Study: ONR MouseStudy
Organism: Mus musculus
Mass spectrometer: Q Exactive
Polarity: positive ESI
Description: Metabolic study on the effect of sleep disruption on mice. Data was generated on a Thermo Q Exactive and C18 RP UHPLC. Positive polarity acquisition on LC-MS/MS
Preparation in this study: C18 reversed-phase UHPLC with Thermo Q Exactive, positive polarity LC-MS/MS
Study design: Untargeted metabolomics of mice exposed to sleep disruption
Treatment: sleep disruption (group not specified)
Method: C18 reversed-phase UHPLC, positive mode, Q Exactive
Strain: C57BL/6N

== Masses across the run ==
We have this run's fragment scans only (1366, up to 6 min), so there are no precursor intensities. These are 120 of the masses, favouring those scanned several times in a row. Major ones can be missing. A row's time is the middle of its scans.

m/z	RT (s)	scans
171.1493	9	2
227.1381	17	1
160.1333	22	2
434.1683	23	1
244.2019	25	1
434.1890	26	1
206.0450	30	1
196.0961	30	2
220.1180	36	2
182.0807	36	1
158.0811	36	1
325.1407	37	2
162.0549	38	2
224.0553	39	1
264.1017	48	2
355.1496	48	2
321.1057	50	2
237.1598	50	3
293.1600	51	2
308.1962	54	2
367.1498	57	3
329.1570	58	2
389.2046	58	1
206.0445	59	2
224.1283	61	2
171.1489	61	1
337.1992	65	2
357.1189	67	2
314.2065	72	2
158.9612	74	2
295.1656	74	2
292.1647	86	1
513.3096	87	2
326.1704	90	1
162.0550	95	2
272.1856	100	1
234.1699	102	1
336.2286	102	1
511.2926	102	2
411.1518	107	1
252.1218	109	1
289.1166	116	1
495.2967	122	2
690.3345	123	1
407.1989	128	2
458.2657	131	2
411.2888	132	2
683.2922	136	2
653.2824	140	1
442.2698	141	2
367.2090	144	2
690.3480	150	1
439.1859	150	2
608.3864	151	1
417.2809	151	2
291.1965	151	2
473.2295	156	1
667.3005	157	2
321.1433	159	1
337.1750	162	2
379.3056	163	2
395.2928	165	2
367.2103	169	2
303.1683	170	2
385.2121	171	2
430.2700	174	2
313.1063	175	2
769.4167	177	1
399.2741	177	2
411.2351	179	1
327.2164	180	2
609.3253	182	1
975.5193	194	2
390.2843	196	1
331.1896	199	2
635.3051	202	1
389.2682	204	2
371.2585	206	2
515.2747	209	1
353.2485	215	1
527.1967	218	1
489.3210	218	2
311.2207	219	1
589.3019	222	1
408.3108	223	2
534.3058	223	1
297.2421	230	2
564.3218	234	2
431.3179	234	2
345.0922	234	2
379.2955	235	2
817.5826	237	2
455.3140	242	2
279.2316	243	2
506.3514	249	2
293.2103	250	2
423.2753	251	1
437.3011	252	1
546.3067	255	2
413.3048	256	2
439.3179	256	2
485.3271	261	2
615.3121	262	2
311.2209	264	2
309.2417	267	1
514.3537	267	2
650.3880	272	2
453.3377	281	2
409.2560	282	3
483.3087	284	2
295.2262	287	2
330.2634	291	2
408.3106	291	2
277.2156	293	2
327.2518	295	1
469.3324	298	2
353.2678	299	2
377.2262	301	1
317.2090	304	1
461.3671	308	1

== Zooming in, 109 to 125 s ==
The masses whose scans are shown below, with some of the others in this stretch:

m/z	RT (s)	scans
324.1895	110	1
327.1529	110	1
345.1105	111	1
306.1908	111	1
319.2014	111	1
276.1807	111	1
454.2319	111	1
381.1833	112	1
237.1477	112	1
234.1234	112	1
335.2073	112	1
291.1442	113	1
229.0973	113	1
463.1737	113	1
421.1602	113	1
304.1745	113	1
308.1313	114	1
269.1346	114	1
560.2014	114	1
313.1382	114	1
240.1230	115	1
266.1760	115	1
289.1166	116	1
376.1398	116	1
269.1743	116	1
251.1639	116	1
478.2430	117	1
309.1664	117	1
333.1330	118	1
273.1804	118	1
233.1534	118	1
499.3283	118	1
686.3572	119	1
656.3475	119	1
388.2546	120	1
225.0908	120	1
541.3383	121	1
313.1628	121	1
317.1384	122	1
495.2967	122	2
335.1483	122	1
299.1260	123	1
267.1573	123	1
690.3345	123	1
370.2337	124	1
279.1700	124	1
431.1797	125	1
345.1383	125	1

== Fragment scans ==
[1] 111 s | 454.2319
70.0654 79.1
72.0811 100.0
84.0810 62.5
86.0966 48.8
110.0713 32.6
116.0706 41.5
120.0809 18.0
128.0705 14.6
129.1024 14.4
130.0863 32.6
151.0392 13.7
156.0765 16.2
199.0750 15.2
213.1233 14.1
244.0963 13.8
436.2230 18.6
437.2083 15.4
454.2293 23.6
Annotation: Losses from the precursor: NH3 to 437.2083, H2O to 436.2230. Formula candidates: C25H32N3O5+ 0.75. Top candidate: [M+H]+ of C25H31N3O5. Assuming C25H32N3O5+: fragments: 437.2083 C25H29N2O5+, 436.2230 C25H30N3O4+, 244.0963 C14H14NO3+, 213.1233 C10H17N2O3+, 199.0750 C13H11O2+, 156.0765 C6H10N3O2+, 151.0392 C8H7O3+, 130.0863 C6H12NO2+, 129.1024 C6H13N2O+, 128.0705 C6H10NO2+, 120.0809 C8H10N+, 116.0706 C5H10NO2+, 110.0713 C5H8N3+, 86.0966 C5H12N+, 84.0810 C5H10N+, 72.0811 C4H10N+, 70.0654 C4H8N+.

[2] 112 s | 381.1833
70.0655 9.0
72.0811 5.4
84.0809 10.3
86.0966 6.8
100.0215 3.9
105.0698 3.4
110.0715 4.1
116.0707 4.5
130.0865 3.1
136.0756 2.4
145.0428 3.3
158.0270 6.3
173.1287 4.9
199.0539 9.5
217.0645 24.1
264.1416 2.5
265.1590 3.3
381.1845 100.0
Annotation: By mass alone: 116.0707 C5H10NO2+, 105.0698 C8H9+, 86.0966 C5H12N+, 84.0809 C5H10N+, 72.0811 C4H10N+, 70.0655 C4H8N+. Commonly read as 86.0966 (leucine or isoleucine immonium), 84.0809 (lysine or pipecolate immonium), 70.0655 (proline immonium), though other structures fit. Formula candidates: C19H29N2O4S+ 0.24.

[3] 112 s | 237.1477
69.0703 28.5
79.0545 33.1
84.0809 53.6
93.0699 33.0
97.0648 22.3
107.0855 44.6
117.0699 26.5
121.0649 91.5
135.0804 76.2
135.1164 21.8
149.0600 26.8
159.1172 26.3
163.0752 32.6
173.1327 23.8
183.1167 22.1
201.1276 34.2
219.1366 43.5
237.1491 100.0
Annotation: Losses from the precursor: H2O to 219.1366, 2 H2O to 201.1276, 3 H2O to 183.1167, CH2O2 + H2O to 173.1327. By mass alone: 173.1327 C13H17+, 159.1172 C12H15+, 135.1164 C10H15+, 117.0699 C9H9+, 107.0855 C8H11+, 93.0699 C7H9+, 84.0809 C5H10N+, 79.0545 C6H7+, 69.0703 C5H9+. Commonly read as 84.0809 (lysine or pipecolate immonium), though other structures fit.

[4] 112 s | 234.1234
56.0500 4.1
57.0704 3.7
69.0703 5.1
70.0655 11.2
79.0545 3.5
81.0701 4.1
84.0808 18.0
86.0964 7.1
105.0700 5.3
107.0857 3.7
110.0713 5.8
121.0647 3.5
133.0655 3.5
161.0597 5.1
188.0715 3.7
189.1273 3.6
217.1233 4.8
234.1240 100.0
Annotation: Best ion formula, uncertain: C12H16N3O2+. A better scan would help confirm this. Confidence 0.76.
Annotated peaks: m/z 56.0500 C3H6N+; m/z 57.0704 C4H9+; m/z 69.0703 C5H9+; m/z 70.0655 C4H8N+; m/z 79.0545 C6H7+; m/z 81.0701 C6H9+; m/z 84.0808 C5H10N+; m/z 86.0964 C5H12N+; m/z 105.0700 C8H9+; m/z 107.0857 C8H11+; m/z 110.0713 C5H8N3+; m/z 121.0647 C8H9O+; m/z 133.0655 C9H9O+; m/z 161.0597 C10H9O2+ (loss of C2H7N3); m/z 188.0715 C11H10NO2+ (loss of CH6N2); m/z 189.1273 C11H15N3+•; m/z 234.1240 precursor

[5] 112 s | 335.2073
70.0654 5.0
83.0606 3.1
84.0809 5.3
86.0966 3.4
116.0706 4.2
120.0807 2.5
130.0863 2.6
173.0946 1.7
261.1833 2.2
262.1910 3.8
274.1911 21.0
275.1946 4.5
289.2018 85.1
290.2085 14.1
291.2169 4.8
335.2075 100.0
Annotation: Best ion formula, uncertain: C17H27N4O3+. A better scan would help confirm this. Confidence 0.82.
Annotated peaks: m/z 70.0654 C4H8N+; m/z 84.0809 C5H10N+; m/z 86.0966 C5H12N+; m/z 116.0706 C5H10NO2+; m/z 262.1910 C15H24N3O+ (loss of C2H3NO2); m/z 274.1911 C16H24N3O+ (loss of CH3NO2); m/z 289.2018 C16H25N4O+ (loss of CH2O2); m/z 290.2085 C16H26N4O+•; m/z 291.2169 C16H27N4O+ (loss of CO2); m/z 335.2075 precursor

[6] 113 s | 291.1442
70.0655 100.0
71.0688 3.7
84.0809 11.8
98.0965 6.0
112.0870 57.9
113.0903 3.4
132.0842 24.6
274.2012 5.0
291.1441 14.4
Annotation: Formula candidates: C14H19N4O3+ 0.52. Top candidate: [M+H]+ of C14H18N4O3. Assuming C14H19N4O3+: assigned product ions: 112.0870 C5H10N3+, 98.0965 C6H12N+, 84.0809 C5H10N+, 70.0655 C4H8N+.

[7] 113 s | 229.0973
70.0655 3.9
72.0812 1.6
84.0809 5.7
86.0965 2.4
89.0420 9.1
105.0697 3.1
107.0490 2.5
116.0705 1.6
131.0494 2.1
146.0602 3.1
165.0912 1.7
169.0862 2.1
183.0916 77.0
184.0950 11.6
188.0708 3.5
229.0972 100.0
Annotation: Best ion formula, uncertain: C13H13N2O2+. Confidence 0.76.
Possible structures for C13H12N2O2 [M+H]+ (probability): 0.32 CC1=NC(C(=O)O)Cc2c1[nH]c1ccccc21; 0.68 none of these
Annotated peaks: m/z 70.0655 C4H8N+; m/z 105.0697 C8H9+; m/z 146.0602 C9H8NO+ (loss of C4H5NO); m/z 183.0916 C12H11N2+ (loss of CH2O2); m/z 188.0708 C11H10NO2+ (loss of C2H3N); m/z 229.0972 precursor

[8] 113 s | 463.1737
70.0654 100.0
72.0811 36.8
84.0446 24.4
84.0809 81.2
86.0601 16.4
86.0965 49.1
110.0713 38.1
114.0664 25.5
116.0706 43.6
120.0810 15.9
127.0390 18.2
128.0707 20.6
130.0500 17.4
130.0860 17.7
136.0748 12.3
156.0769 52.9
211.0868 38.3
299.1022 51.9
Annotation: By mass alone: 130.0500 C5H8NO3+, 120.0810 C8H10N+, 116.0706 C5H10NO2+, 86.0965 C5H12N+, 86.0601 C4H8NO+, 84.0809 C5H10N+, 84.0446 C4H6NO+, 72.0811 C4H10N+, 70.0654 C4H8N+. Commonly read as 120.0810 (phenylalanine immonium), 86.0965 (leucine or isoleucine immonium), 84.0809 (lysine or pipecolate immonium), though other structures fit.

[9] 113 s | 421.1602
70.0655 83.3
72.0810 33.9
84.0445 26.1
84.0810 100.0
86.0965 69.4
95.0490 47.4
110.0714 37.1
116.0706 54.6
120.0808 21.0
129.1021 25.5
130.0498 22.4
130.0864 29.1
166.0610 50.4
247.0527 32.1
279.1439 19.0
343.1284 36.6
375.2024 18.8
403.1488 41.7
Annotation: Losses from the precursor: H2O to 403.1488. By mass alone: 130.0498 C5H8NO3+, 120.0808 C8H10N+, 116.0706 C5H10NO2+, 86.0965 C5H12N+, 84.0810 C5H10N+, 84.0445 C4H6NO+, 72.0810 C4H10N+, 70.0655 C4H8N+. Commonly read as 120.0808 (phenylalanine immonium), 86.0965 (leucine or isoleucine immonium), 84.0810 (lysine or pipecolate immonium), though other structures fit.

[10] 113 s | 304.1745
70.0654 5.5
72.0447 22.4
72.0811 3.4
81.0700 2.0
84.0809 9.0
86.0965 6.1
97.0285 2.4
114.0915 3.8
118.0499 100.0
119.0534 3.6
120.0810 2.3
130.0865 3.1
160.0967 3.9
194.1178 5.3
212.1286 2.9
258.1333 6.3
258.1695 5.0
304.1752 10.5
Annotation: Formula candidates: C14H26NO6+ 0.89. Top candidate: [M+H]+ of C14H25NO6. Assuming C14H26NO6+: assigned ions: 258.1695 C13H24NO4+, 258.1333 C12H20NO5+, 194.1178 C11H16NO2+, 118.0499 C4H8NO3+, 86.0965 C5H12N+, 84.0809 C5H10N+, 72.0447 C3H6NO+, 70.0654 C4H8N+.

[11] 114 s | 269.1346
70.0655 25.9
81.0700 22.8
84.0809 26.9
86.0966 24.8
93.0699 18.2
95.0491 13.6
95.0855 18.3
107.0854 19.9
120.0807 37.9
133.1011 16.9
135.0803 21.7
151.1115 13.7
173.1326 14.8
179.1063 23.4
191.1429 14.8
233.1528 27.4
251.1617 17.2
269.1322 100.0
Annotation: By mass alone: 107.0854 C8H11+, 95.0855 C7H11+, 93.0699 C7H9+, 81.0700 C6H9+, 70.0655 C4H8N+. Commonly read as 70.0655 (proline immonium), though other structures fit.

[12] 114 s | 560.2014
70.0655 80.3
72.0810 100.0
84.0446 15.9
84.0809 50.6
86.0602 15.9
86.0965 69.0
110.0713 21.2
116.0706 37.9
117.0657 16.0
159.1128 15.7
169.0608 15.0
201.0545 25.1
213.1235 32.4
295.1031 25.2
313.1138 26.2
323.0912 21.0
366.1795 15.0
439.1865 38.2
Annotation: Best ion formula, uncertain: C25H35N3NaO8S+. Another ion of the same compound would help confirm this. Confidence 0.55.
Annotated peaks: m/z 70.0655 C4H8N+; m/z 72.0810 C4H10N+; m/z 84.0446 C4H6NO+; m/z 84.0809 C5H10N+; m/z 86.0602 C4H8NO+; m/z 86.0965 C5H12N+; m/z 110.0713 C5H8N3+; m/z 116.0706 C5H10NO2+; m/z 117.0657 C4H9N2O2+; m/z 159.1128 C7H15N2O2+; m/z 169.0608 C7H9N2O3+

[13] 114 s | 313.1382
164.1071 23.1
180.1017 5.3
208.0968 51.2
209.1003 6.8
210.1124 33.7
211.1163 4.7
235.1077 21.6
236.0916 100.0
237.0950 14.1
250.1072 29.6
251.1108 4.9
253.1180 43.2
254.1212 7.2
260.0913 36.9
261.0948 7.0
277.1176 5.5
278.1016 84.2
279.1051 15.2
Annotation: Best ion formula, uncertain: C14H21N2O6+. Confidence 0.76.
Annotated peaks: m/z 164.1071 C10H14NO+; m/z 180.1017 C10H14NO2+; m/z 208.0968 C11H14NO3+; m/z 210.1124 C11H16NO3+; m/z 235.1077 C12H15N2O3+ (loss of C2H6O3); m/z 236.0916 C12H14NO4+ (loss of C2H7NO2); m/z 250.1072 C13H16NO4+ (loss of CH5NO2); m/z 253.1180 C12H17N2O4+ (loss of C2H4O2); m/z 260.0913 C14H14NO4+ (loss of 2 H2O + NH3); m/z 277.1176 C14H17N2O4+ (loss of 2 H2O); m/z 278.1016 C14H16NO5+ (loss of H2O + NH3)

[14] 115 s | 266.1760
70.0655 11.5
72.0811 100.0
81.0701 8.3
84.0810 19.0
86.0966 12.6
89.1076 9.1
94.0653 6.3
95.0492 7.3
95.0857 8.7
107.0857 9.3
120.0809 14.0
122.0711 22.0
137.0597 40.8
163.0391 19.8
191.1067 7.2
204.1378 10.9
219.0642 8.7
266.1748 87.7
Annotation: Ion formula C15H24NO3+; adduct and structure open. A better scan would help confirm this. Confidence 0.92.
Annotated peaks: m/z 70.0655 C4H8N+; m/z 72.0811 C4H10N+; m/z 81.0701 C6H9+; m/z 84.0810 C5H10N+; m/z 86.0966 C5H12N+; m/z 94.0653 C6H8N+; m/z 95.0492 C6H7O+; m/z 95.0857 C7H11+; m/z 107.0857 C8H11+; m/z 120.0809 C8H10N+; m/z 137.0597 C8H9O2+; m/z 191.1067 C12H15O2+ (loss of C3H9NO); m/z 204.1378 C13H18NO+ (loss of C2H6O2); m/z 266.1748 precursor

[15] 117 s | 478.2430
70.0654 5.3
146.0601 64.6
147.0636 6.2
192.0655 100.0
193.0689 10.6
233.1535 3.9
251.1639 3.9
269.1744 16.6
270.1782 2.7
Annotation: Best ion formula, uncertain: C25H36NO8+. Confidence 0.61.
Annotated peaks: m/z 70.0654 C4H8N+; m/z 146.0601 C9H8NO+; m/z 192.0655 C10H10NO3+; m/z 269.1744 C15H25O4+

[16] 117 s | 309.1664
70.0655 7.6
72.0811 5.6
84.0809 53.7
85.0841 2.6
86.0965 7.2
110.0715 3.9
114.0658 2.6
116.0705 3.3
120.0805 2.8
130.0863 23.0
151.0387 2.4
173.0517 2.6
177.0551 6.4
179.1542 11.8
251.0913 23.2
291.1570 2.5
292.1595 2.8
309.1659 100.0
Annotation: By mass alone: 120.0805 C8H10N+, 116.0705 C5H10NO2+, 86.0965 C5H12N+, 84.0809 C5H10N+, 72.0811 C4H10N+, 70.0655 C4H8N+. Commonly read as 84.0809 (lysine or pipecolate immonium), though other structures fit.

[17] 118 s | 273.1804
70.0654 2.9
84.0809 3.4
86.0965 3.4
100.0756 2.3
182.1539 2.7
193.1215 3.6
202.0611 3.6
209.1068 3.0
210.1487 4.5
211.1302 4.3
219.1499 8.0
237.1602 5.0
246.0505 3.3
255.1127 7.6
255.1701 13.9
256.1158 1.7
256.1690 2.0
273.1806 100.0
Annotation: Best ion formula, uncertain: C13H25N2O4+. A better scan would help confirm this. Confidence 0.76.
Annotated peaks: m/z 70.0654 C4H8N+; m/z 84.0809 C5H10N+; m/z 86.0965 C5H12N+; m/z 100.0756 C5H10NO+; m/z 182.1539 C11H20NO+ (loss of C2H5NO3); m/z 193.1215 C12H17O2+; m/z 210.1487 C12H20NO2+ (loss of CH5NO2); m/z 219.1499 C13H19N2O+ (loss of 3 H2O); m/z 237.1602 C13H21N2O2+ (loss of 2 H2O); m/z 255.1701 C13H23N2O3+ (loss of H2O); m/z 273.1806 precursor

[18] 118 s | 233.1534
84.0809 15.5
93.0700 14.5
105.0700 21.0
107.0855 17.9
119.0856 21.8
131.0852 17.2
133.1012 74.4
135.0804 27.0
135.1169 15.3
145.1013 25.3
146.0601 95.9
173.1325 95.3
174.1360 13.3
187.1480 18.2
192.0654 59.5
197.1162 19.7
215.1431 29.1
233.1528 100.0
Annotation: Losses from the precursor: H2O to 215.1431, CH2O2 to 187.1480, C2H4O2 to 173.1325. By mass alone: 173.1325 C13H17+, 145.1013 C11H13+, 135.1169 C10H15+, 131.0852 C10H11+, 119.0856 C9H11+, 107.0855 C8H11+, 105.0700 C8H9+, 93.0700 C7H9+, 84.0809 C5H10N+. Commonly read as 84.0809 (lysine or pipecolate immonium), though other structures fit.

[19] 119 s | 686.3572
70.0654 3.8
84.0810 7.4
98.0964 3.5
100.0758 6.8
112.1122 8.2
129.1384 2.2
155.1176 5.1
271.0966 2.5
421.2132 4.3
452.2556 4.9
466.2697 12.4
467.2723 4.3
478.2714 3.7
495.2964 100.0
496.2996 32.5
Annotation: By mass alone: 112.1122 C7H14N+, 84.0810 C5H10N+.

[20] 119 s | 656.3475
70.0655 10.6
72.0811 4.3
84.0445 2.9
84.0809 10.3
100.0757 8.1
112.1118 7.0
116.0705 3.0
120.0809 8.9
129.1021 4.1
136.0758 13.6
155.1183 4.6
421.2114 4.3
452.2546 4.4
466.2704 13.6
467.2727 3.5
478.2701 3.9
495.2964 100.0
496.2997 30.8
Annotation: By mass alone: 120.0809 C8H10N+, 112.1118 C7H14N+, 84.0809 C5H10N+, 70.0655 C4H8N+.

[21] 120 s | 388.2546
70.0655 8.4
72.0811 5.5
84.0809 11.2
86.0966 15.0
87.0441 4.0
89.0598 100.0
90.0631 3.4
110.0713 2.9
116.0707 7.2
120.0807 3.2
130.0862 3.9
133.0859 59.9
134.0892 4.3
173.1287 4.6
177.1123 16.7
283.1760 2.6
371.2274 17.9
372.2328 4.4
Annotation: Likely Octaethylene glycol, OCCOCCOCCOCCOCCOCCOCCOCCO (C16H34O9, [M+NH4]+). Confidence 0.88.
Possible structures for C16H34O9 [M+NH4]+ (probability): 0.88 Octaethylene glycol, OCCOCCOCCOCCOCCOCCOCCOCCO; 0.12 none of these
Annotated peaks: m/z 87.0441 C4H7O2+; m/z 89.0598 C4H9O2+ (*CCOCCO); m/z 177.1123 C8H17O4+ (*CCOCCOCCOCCO); m/z 371.2274 C16H35O9+ (loss of NH3)

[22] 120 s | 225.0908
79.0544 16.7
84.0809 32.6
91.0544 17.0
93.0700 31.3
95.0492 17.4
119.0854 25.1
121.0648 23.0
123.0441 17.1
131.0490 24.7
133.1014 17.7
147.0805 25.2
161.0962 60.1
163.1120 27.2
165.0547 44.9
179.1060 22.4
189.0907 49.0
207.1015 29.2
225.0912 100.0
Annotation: By mass alone: 119.0854 C9H11+, 93.0700 C7H9+, 91.0544 C7H7+, 84.0809 C5H10N+, 79.0544 C6H7+. Commonly read as 91.0544 (benzyl or tropylium), 84.0809 (lysine or pipecolate immonium), though other structures fit.

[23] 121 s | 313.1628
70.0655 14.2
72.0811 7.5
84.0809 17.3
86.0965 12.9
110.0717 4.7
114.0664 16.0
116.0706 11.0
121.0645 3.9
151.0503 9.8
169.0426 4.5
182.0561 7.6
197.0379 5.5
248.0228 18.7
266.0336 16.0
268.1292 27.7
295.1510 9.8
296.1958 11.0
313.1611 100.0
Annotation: Losses from the precursor: H2O to 295.1510. By mass alone: 116.0706 C5H10NO2+, 86.0965 C5H12N+, 84.0809 C5H10N+, 72.0811 C4H10N+, 70.0655 C4H8N+. Commonly read as 86.0965 (leucine or isoleucine immonium), 84.0809 (lysine or pipecolate immonium), 70.0655 (proline immonium), though other structures fit.

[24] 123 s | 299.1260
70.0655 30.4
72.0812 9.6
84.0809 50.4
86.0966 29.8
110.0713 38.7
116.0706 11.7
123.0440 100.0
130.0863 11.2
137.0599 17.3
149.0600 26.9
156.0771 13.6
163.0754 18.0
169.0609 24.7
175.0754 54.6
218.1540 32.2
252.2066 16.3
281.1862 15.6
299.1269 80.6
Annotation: By mass alone: 116.0706 C5H10NO2+, 86.0966 C5H12N+, 84.0809 C5H10N+, 72.0812 C4H10N+, 70.0655 C4H8N+. Commonly read as 86.0966 (leucine or isoleucine immonium), 84.0809 (lysine or pipecolate immonium), 70.0655 (proline immonium), though other structures fit. Formula candidates: C13H20ClN4O2+ 0.13.

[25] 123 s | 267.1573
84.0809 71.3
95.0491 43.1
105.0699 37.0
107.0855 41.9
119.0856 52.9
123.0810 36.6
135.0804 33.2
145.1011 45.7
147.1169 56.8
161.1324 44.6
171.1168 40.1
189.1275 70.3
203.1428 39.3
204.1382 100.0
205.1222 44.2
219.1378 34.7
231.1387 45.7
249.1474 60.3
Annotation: Losses from the precursor: H2O to 249.1474, CH2O2 + H2O to 203.1428. By mass alone: 161.1324 C12H17+, 147.1169 C11H15+, 145.1011 C11H13+, 119.0856 C9H11+, 107.0855 C8H11+, 105.0699 C8H9+, 84.0809 C5H10N+. Commonly read as 84.0809 (lysine or pipecolate immonium), though other structures fit.

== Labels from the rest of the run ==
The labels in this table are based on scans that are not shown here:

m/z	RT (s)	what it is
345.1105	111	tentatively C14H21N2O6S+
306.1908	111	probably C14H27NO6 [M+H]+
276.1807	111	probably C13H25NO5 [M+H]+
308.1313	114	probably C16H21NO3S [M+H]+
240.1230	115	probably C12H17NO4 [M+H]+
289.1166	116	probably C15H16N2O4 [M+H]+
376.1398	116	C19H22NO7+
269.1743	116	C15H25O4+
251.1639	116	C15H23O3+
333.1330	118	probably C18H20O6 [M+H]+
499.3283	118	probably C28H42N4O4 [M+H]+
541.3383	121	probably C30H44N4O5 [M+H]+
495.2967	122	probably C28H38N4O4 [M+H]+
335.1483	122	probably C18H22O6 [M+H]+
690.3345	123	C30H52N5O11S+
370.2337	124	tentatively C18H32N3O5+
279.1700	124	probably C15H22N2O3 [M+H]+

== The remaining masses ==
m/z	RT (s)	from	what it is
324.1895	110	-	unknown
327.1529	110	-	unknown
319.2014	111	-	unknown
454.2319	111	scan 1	unknown
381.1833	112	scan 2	unknown
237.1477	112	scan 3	unknown
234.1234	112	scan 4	tentatively C12H16N3O2+
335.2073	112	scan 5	tentatively C17H27N4O3+
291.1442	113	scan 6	unknown
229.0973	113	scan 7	tentatively C13H13N2O2+
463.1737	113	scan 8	unknown
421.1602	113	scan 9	unknown
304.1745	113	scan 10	unknown
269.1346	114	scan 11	unknown
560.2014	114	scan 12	tentatively C25H35N3NaO8S+
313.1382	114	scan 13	tentatively C14H21N2O6+
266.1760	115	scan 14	probably C15H24NO3+
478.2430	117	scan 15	tentatively C25H36NO8+
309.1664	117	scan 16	unknown
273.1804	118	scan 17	tentatively C13H25N2O4+
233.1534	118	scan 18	unknown
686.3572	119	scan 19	unknown
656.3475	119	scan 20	unknown
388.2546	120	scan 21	likely Octaethylene glycol, C16H34O9 [M+NH4]+, usually a lab contaminant
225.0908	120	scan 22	unknown
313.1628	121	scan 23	unknown
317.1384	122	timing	probably [M+H-H2O]+ of the molecule that gives 335.1483 (C18H22O6)
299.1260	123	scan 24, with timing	probably [M+H-2H2O]+ of the molecule that gives 335.1483 (C18H22O6)
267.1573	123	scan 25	unknown
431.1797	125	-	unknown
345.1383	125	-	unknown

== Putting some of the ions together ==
- At 122 s, 3 masses probably come from one molecule, C18H22O6: 335.1483 [M+H]+, 317.1384 [M+H-H2O]+ and 299.1260 [M+H-2H2O]+.